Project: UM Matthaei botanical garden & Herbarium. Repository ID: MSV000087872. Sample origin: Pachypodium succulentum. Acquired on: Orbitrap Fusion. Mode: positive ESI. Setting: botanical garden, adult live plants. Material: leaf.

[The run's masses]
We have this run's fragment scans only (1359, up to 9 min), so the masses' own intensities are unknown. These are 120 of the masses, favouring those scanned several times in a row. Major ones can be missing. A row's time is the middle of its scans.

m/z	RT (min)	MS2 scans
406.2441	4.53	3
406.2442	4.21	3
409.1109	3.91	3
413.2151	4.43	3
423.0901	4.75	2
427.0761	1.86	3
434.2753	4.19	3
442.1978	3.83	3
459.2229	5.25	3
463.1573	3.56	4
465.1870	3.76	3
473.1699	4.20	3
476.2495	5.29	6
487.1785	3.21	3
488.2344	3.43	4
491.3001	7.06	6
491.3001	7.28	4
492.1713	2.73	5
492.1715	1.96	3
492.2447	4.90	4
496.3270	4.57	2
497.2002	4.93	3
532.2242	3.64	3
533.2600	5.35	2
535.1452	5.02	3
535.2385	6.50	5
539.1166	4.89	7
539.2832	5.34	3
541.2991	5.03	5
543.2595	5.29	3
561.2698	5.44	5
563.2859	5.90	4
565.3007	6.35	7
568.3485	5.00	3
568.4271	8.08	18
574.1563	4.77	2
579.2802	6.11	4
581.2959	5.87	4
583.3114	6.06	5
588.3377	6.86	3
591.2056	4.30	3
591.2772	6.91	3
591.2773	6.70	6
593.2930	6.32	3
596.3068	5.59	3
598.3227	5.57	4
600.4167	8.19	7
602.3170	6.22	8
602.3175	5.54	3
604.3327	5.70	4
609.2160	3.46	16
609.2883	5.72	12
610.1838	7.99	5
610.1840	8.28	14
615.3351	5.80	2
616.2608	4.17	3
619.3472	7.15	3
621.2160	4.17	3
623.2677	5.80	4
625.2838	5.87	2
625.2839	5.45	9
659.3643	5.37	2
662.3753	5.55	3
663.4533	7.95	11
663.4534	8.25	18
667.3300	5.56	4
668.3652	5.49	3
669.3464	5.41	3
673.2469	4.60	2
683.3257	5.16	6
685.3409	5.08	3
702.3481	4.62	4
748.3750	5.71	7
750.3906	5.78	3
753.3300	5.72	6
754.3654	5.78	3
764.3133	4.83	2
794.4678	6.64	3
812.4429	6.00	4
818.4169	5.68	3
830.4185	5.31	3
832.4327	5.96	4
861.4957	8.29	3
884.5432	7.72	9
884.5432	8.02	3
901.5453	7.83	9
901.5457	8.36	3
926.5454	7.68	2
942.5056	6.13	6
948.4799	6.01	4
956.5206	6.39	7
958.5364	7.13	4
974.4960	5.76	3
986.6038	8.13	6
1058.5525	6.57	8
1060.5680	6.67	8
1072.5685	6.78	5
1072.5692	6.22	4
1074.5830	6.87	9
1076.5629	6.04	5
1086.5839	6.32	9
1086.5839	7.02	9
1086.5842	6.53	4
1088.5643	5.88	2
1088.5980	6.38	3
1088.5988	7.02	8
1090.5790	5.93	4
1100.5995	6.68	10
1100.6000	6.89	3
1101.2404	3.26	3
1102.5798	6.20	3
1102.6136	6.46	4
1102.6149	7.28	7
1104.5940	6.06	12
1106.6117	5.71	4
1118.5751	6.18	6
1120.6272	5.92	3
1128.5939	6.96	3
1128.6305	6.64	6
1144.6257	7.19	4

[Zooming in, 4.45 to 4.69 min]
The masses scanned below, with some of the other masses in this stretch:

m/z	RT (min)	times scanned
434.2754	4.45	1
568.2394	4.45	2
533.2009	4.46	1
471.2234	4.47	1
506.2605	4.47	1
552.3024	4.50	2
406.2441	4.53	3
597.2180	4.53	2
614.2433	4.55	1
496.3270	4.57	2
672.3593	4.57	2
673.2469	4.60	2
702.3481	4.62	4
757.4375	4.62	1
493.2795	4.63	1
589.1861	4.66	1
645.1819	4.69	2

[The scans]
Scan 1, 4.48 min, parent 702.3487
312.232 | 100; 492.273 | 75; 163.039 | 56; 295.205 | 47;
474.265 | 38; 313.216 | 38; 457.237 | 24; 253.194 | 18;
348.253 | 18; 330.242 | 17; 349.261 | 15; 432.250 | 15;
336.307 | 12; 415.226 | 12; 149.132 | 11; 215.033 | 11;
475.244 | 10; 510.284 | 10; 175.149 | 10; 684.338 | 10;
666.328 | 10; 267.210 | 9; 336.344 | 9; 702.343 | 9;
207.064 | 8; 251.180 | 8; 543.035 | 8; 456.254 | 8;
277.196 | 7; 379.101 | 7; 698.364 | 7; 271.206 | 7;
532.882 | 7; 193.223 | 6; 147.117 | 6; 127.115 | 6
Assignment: Ranked ion formulas (unconfirmed): C41H47F3N3O4+, score 0.85. If right, neutral C41H46F3N3O4, [M+H]+. Under C41H47F3N3O4+: fragment formulas: 684.338 C41H45F3N3O3+, 474.265 C30H36NO4+, 295.205 C21H27O+, 267.210 C20H27+, 215.033 C12H7O4+, 163.039 C9H7O3+, 149.132 C11H17+, 147.117 C11H15+. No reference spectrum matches.

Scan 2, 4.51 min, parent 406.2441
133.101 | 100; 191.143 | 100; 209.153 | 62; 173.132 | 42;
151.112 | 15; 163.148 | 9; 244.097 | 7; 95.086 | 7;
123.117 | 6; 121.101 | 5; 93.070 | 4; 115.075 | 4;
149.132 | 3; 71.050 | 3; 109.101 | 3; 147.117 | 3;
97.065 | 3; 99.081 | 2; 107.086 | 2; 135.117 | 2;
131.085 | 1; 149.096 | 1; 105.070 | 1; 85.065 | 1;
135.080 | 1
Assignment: Likely formula C19H32O8 ([M+NH4]+, ion C19H36NO8+). Likely class: Prenol lipids.
Possible structures for C19H32O8 [M+NH4]+ (probability):
CC(=O)CCC1=C(C)C(OC2OC(CO)C(O)C(O)C2O)C(O)CC1(C)C: 0.06
Icariside B8, CC(=O)CCC1=C(C)C(O)C(OC2OC(CO)C(O)C(O)C2O)CC1(C)C: 0.06
CC(=O)CCC1C(C)=CC(OC2OC(CO)C(O)C(O)C2O)C(O)C1(C)C: 0.03
other: 0.85
Peak assignments:
93.070: C7H9+
95.086: C7H11+
121.101: C9H13+
123.117: C9H15+
133.101: C10H13+
151.112: C10H15O+
163.148: C12H19+
173.132: C13H17+
191.143: C13H19O+
209.153: C13H21O2+

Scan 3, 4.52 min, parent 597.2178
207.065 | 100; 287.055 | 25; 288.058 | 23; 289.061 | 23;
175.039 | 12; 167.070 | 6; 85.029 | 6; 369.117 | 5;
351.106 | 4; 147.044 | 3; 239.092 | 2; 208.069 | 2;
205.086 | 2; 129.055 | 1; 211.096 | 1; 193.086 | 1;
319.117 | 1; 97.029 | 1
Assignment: Likely formula C28H36O14 ([M+H]+, ion C28H37O14+).
Peak assignments:
85.029: C4H5O2+
167.070: C9H11O3+
175.039: C10H7O3+
207.065: C11H11O4+
287.055: C15H11O6+
369.117: C17H21O9+

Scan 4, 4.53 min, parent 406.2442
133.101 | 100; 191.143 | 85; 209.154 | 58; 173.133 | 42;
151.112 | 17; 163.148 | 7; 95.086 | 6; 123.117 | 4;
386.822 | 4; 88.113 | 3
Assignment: Likely formula C19H32O8 ([M+NH4]+, ion C19H36NO8+). Likely class: Prenol lipids.
Possible structures for C19H32O8 [M+NH4]+ (probability):
CC(=O)CCC1=C(C)C(OC2OC(CO)C(O)C(O)C2O)C(O)CC1(C)C: 0.20
other: 0.80
Peak assignments:
95.086: C7H11+
123.117: C9H15+
133.101: C10H13+
151.112: C10H15O+
163.148: C12H19+
173.133: C13H17+
191.143: C13H19O+
209.154: C13H21O2+

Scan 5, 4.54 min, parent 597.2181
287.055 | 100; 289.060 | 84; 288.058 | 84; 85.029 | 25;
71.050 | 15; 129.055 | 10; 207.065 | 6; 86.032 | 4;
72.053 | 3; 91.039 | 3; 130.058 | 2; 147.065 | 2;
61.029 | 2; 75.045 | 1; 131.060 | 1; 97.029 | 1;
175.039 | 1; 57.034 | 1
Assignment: Ion formula probably C28H37O14+.
Peak assignments:
71.050: C4H7O+
85.029: C4H5O2+
129.055: C6H9O3+
207.065: C11H11O4+
287.055: C15H11O6+

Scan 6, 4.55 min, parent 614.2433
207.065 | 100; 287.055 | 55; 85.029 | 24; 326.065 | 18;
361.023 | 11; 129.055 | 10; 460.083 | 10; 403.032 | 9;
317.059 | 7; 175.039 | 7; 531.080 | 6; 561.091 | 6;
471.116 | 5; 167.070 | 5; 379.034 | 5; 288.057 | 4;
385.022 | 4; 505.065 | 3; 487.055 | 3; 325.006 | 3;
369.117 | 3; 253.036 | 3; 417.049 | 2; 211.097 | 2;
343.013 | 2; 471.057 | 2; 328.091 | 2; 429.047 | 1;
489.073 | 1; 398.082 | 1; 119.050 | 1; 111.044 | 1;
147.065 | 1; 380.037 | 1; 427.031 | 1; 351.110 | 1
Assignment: Comes out with scan 3, and together they fit one molecule, C28H36O14, as [M+H]+ there and [M+NH4]+ here. So this ion is probably C28H40NO14+.
Peak assignments:
85.029: C4H5O2+
129.055: C6H9O3+
167.070: C9H11O3+
175.039: C10H7O3+
207.065: C11H11O4+
287.055: C15H11O6+
326.065: C17H12NO6+
460.083: C18H20O14+•
471.116: C20H23O13+

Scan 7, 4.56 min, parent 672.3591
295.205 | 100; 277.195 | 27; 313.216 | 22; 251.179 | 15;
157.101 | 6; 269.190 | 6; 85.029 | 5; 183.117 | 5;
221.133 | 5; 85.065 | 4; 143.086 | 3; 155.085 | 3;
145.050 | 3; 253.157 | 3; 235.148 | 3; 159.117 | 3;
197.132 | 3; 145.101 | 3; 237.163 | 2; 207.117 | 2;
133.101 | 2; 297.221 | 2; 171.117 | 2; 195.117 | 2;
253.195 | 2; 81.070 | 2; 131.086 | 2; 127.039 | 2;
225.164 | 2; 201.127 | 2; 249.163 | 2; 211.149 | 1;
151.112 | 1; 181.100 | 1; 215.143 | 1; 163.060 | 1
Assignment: Likely formula C33H50O13 ([M+NH4]+, ion C33H54NO13+). Likely class: Steroids and steroid derivatives.
Peak assignments:
85.029: C4H5O2+
157.101: C12H13+
183.117: C14H15+
221.133: C17H17+
251.179: C19H23+
269.190: C19H25O+
277.195: C21H25+
295.205: C21H27O+
313.216: C21H29O2+

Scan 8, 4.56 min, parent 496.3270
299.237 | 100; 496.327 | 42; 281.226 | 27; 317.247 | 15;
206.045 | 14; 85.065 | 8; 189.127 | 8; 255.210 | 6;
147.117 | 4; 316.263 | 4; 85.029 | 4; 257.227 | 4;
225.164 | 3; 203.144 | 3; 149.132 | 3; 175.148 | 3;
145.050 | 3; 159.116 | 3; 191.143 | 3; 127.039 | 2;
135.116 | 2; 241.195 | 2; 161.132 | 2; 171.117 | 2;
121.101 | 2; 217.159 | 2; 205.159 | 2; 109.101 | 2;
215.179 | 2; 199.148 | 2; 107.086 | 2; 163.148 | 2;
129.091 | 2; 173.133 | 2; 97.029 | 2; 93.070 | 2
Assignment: The ion is C27H46NO7+. Likely class: Steroids and steroid derivatives.
Peak assignments:
85.065: C5H9O+
147.117: C11H15+
189.127: C13H17O+
206.045: C10H8NO4+
255.210: C19H27+
299.237: C21H31O+
317.247: C21H33O2+
496.327: C27H46NO7+ (precursor)

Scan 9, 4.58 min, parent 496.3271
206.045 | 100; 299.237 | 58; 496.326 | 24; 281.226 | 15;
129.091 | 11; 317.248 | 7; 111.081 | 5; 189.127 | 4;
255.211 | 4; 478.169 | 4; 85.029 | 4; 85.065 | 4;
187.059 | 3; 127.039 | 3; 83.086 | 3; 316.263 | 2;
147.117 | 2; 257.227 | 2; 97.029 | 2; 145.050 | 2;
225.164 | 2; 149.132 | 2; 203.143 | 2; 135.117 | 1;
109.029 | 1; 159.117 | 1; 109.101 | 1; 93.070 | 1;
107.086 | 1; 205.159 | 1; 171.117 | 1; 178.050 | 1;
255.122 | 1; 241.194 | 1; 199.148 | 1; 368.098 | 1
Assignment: Ion formula probably C27H46NO7+.
Peak assignments:
111.081: C7H11O+
129.091: C7H13O2+
189.127: C13H17O+
206.045: C10H8NO4+
299.237: C21H31O+
317.248: C21H33O2+
496.326: C27H46NO7+ (precursor)

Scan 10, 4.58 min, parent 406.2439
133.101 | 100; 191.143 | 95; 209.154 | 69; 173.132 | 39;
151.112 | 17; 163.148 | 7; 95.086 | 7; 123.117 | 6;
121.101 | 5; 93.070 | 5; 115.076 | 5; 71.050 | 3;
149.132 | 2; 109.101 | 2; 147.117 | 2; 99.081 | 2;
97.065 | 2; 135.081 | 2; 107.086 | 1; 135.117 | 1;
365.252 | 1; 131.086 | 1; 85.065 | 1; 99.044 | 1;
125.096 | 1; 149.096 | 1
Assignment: Likely formula C19H32O8 ([M+NH4]+, ion C19H36NO8+). Likely class: Prenol lipids.
Possible structures for C19H32O8 [M+NH4]+ (probability):
CC(=O)CCC1=C(C)C(OC2OC(CO)C(O)C(O)C2O)C(O)CC1(C)C: 0.06
Icariside B8, CC(=O)CCC1=C(C)C(O)C(OC2OC(CO)C(O)C(O)C2O)CC1(C)C: 0.06
CC(=O)CCC1C(C)=CC(OC2OC(CO)C(O)C(O)C2O)C(O)C1(C)C: 0.03
other: 0.85
Peak assignments:
93.070: C7H9+
95.086: C7H11+
115.076: C6H11O2+
121.101: C9H13+
123.117: C9H15+
133.101: C10H13+
151.112: C10H15O+
163.148: C12H19+
173.132: C13H17+
191.143: C13H19O+
209.154: C13H21O2+

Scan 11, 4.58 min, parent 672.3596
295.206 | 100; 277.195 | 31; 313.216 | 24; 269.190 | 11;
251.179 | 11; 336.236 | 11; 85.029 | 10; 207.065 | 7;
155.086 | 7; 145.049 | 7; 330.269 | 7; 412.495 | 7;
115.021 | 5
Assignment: Likely formula C33H50O13 ([M+NH4]+, ion C33H54NO13+). Likely class: Steroids and steroid derivatives.
Peak assignments:
85.029: C4H5O2+
145.049: C6H9O4+
155.086: C12H11+
207.065: C11H11O4+
251.179: C19H23+
269.190: C19H25O+
277.195: C21H25+
295.206: C21H27O+
313.216: C21H29O2+

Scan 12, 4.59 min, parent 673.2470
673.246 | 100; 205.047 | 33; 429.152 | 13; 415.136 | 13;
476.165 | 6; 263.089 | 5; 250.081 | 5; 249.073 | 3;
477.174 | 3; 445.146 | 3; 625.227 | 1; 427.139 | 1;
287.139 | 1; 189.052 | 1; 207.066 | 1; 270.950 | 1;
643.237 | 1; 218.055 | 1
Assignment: Likely formula C32H42O14 ([M+Na]+, ion C32H42NaO14+).
Possible structures for C32H42O14 [M+Na]+ (probability):
COc1cc(C(O)C(CO)Oc2c(OC)cc(C(O)C(CO)Oc3c(OC)cc(CC(O)CO)cc3OC)cc2OC)ccc1O: 0.34
COc1cc(C(O)C(CO)Oc2c(OC)cc(C(O)C(CO)Oc3c(OC)cc(C(C)O)cc3OC)cc2OC)cc(OC)c1O (in silico): 0.05
other: 0.61
Peak assignments:
205.047: C9H10NaO4+
249.073: C11H14NaO5+
250.081: C11H15NaO5+•
263.089: C12H16NaO5+
415.136: C20H24NaO8+
429.152: C21H26NaO8+
445.146: C21H26NaO9+
476.165: C22H29NaO10+•
673.246: C32H42NaO14+ (precursor)

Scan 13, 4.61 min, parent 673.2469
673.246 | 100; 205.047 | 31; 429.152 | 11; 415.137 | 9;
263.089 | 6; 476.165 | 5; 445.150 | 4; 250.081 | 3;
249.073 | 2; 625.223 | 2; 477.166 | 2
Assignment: Likely formula C32H42O14 ([M+Na]+, ion C32H42NaO14+).
Possible structures for C32H42O14 [M+Na]+ (probability):
COc1cc(C(O)C(CO)Oc2c(OC)cc(C(O)C(CO)Oc3c(OC)cc(CC(O)CO)cc3OC)cc2OC)ccc1O: 0.34
COc1cc(C(O)C(CO)Oc2c(OC)cc(C(O)C(CO)Oc3c(OC)cc(C(C)O)cc3OC)cc2OC)cc(OC)c1O (in silico): 0.05
other: 0.61
Peak assignments:
205.047: C9H10NaO4+
249.073: C11H14NaO5+
250.081: C11H15NaO5+•
263.089: C12H16NaO5+
429.152: C21H26NaO8+
476.165: C22H29NaO10+•
625.223: C31H38NaO12+
673.246: C32H42NaO14+ (precursor)

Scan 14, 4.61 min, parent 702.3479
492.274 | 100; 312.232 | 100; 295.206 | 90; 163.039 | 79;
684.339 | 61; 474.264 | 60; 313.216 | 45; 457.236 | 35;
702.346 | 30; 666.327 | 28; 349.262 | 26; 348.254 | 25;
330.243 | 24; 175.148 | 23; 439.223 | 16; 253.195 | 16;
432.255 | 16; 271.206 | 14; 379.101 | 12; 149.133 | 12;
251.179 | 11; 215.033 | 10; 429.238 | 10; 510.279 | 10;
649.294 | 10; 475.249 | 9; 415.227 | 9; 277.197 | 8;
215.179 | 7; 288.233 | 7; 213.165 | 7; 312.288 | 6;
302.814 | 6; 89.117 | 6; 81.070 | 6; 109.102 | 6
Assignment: Neutral losses: H2O to 684.339, 2 H2O to 666.327. Ranked ion formulas (unconfirmed): C37H52NO12+, score 0.80. If right, neutral C37H51NO12, [M+H]+. Under C37H52NO12+: fragments: 684.339 C37H50NO11+, 666.327 C37H48NO10+, 492.274 C30H38NO5+, 475.249 C30H35O5+, 474.264 C30H36NO4+, 432.255 C28H34NO3+, 415.227 C28H31O3+, 379.101 C18H19O9+, 348.254 C21H34NO3+, 330.243 C21H32NO2+, 313.216 C21H29O2+, 312.232 C21H30NO+, 295.206 C21H27O+, 288.233 C19H30NO+, 271.206 C19H27O+, 253.195 C19H25+, 251.179 C19H23+, 215.179 C16H23+, 215.033 C12H7O4+, 213.165 C16H21+, 175.148 C13H19+, 163.039 C9H7O3+, 149.133 C11H17+, 109.102 C8H13+, 81.070 C6H9+. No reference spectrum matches.

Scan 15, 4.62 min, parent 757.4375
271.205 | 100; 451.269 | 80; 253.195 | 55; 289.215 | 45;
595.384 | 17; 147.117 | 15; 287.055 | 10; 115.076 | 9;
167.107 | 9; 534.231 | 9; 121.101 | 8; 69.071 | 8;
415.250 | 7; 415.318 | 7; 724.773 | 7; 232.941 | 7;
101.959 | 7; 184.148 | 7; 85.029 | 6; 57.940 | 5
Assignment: Likely formula C39H64O14 ([M+H]+, ion C39H65O14+). Likely class: Steroids and steroid derivatives.
Peak assignments:
69.071: C5H9+
85.029: C4H5O2+
115.076: C6H11O2+
121.101: C9H13+
147.117: C11H15+
167.107: C10H15O2+
253.195: C19H25+
271.205: C19H27O+
287.055: C15H11O6+
289.215: C19H29O2+
415.250: C25H35O5+
451.269: C25H39O7+
595.384: C33H55O9+

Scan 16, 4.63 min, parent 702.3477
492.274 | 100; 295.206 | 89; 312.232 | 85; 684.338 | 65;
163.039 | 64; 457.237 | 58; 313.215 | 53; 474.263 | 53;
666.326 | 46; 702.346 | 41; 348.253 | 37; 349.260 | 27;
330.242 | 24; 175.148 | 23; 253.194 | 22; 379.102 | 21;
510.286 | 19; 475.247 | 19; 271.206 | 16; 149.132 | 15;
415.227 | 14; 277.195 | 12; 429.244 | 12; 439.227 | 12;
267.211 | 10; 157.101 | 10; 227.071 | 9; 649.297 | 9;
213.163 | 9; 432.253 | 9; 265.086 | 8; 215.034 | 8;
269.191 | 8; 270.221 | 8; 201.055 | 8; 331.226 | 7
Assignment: Neutral losses: H2O to 684.338, 2 H2O to 666.326. Ranked ion formulas (unconfirmed): C37H52NO12+, score 0.79. If right, neutral C37H51NO12, [M+H]+. Under C37H52NO12+: peaks explained: 684.338 C37H50NO11+, 666.326 C37H48NO10+, 510.286 C30H40NO6+, 492.274 C30H38NO5+, 475.247 C30H35O5+, 474.263 C30H36NO4+, 432.253 C28H34NO3+, 429.244 C29H33O3+, 415.227 C28H31O3+, 379.102 C18H19O9+, 349.260 C18H37O6+, 348.253 C21H34NO3+, 331.226 C21H31O3+, 330.242 C21H32NO2+, 313.215 C21H29O2+, 312.232 C21H30NO+, 295.206 C21H27O+, 277.195 C21H25+, 271.206 C19H27O+, 270.221 C19H28N+, 269.191 C19H25O+, 267.211 C20H27+, 265.086 C17H13O3+, 253.194 C19H25+, 227.071 C14H11O3+, 215.034 C12H7O4+, 213.163 C16H21+, 201.055 C12H9O3+, 175.148 C13H19+, 163.039 C9H7O3+, 157.101 C12H13+, 149.132 C11H17+. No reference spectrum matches.

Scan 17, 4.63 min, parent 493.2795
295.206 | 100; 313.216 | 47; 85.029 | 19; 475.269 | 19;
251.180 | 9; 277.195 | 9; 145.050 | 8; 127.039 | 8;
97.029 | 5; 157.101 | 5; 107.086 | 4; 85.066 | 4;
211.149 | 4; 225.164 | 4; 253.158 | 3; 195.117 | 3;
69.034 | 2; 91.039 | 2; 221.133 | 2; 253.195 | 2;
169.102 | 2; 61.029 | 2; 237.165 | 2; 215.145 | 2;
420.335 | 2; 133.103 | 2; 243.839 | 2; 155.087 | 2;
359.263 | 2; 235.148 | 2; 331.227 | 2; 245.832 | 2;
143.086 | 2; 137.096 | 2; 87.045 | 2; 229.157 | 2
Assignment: The ion is C27H41O8+.
Peak assignments:
85.029: C4H5O2+
85.066: C5H9O+
97.029: C5H5O2+
107.086: C8H11+
127.039: C6H7O3+
145.050: C6H9O4+
157.101: C12H13+
211.149: C16H19+
251.180: C19H23+
295.206: C21H27O+
313.216: C21H29O2+
475.269: C27H39O7+

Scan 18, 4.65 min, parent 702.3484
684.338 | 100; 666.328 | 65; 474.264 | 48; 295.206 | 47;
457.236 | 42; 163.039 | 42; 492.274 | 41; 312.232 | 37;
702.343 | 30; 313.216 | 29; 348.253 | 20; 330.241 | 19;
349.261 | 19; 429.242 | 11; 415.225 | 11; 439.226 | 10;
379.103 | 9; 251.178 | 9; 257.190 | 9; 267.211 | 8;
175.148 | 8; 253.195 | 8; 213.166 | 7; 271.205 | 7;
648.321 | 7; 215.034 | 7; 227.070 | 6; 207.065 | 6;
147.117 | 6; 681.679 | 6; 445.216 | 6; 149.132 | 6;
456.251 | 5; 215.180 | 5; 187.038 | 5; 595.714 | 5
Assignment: Neutral losses: H2O to 684.338, 2 H2O to 666.328. Low-mass fragments fit 149.132 C11H17+, 147.117 C11H15+. Ranked ion formulas (unconfirmed): C32H57NNaO12S+, score 0.10. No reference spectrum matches.

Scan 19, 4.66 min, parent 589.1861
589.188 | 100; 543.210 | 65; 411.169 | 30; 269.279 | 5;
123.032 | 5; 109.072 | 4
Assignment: Ion formula probably C27H34NaO13+. This scan alone may not settle the call.

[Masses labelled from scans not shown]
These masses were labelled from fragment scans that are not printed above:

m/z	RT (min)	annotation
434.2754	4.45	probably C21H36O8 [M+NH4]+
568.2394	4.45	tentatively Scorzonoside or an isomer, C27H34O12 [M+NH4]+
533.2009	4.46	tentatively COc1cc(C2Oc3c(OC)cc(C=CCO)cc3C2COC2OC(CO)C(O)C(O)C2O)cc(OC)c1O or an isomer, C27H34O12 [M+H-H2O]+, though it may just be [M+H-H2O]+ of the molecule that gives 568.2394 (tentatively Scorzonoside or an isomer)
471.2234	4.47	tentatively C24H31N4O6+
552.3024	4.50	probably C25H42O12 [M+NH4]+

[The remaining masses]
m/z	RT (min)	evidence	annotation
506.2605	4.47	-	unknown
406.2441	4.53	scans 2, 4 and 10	probably C19H32O8 [M+NH4]+
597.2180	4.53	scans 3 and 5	probably C28H36O14 [M+H]+
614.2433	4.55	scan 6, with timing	probably [M+NH4]+ of the molecule that gives 597.2180 (C28H36O14)
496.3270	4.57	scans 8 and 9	C27H46NO7+
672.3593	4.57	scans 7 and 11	probably C33H50O13 [M+NH4]+
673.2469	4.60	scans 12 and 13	probably C32H42O14 [M+Na]+
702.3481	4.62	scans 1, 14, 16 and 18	unknown
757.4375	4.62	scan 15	probably C39H64O14 [M+H]+
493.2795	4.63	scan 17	C27H41O8+
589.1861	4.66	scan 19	tentatively C27H34NaO13+
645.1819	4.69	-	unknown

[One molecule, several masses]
- At 4.53 min, 2 masses probably come from one molecule, C28H36O14: 597.2180 [M+H]+ and 614.2433 [M+NH4]+.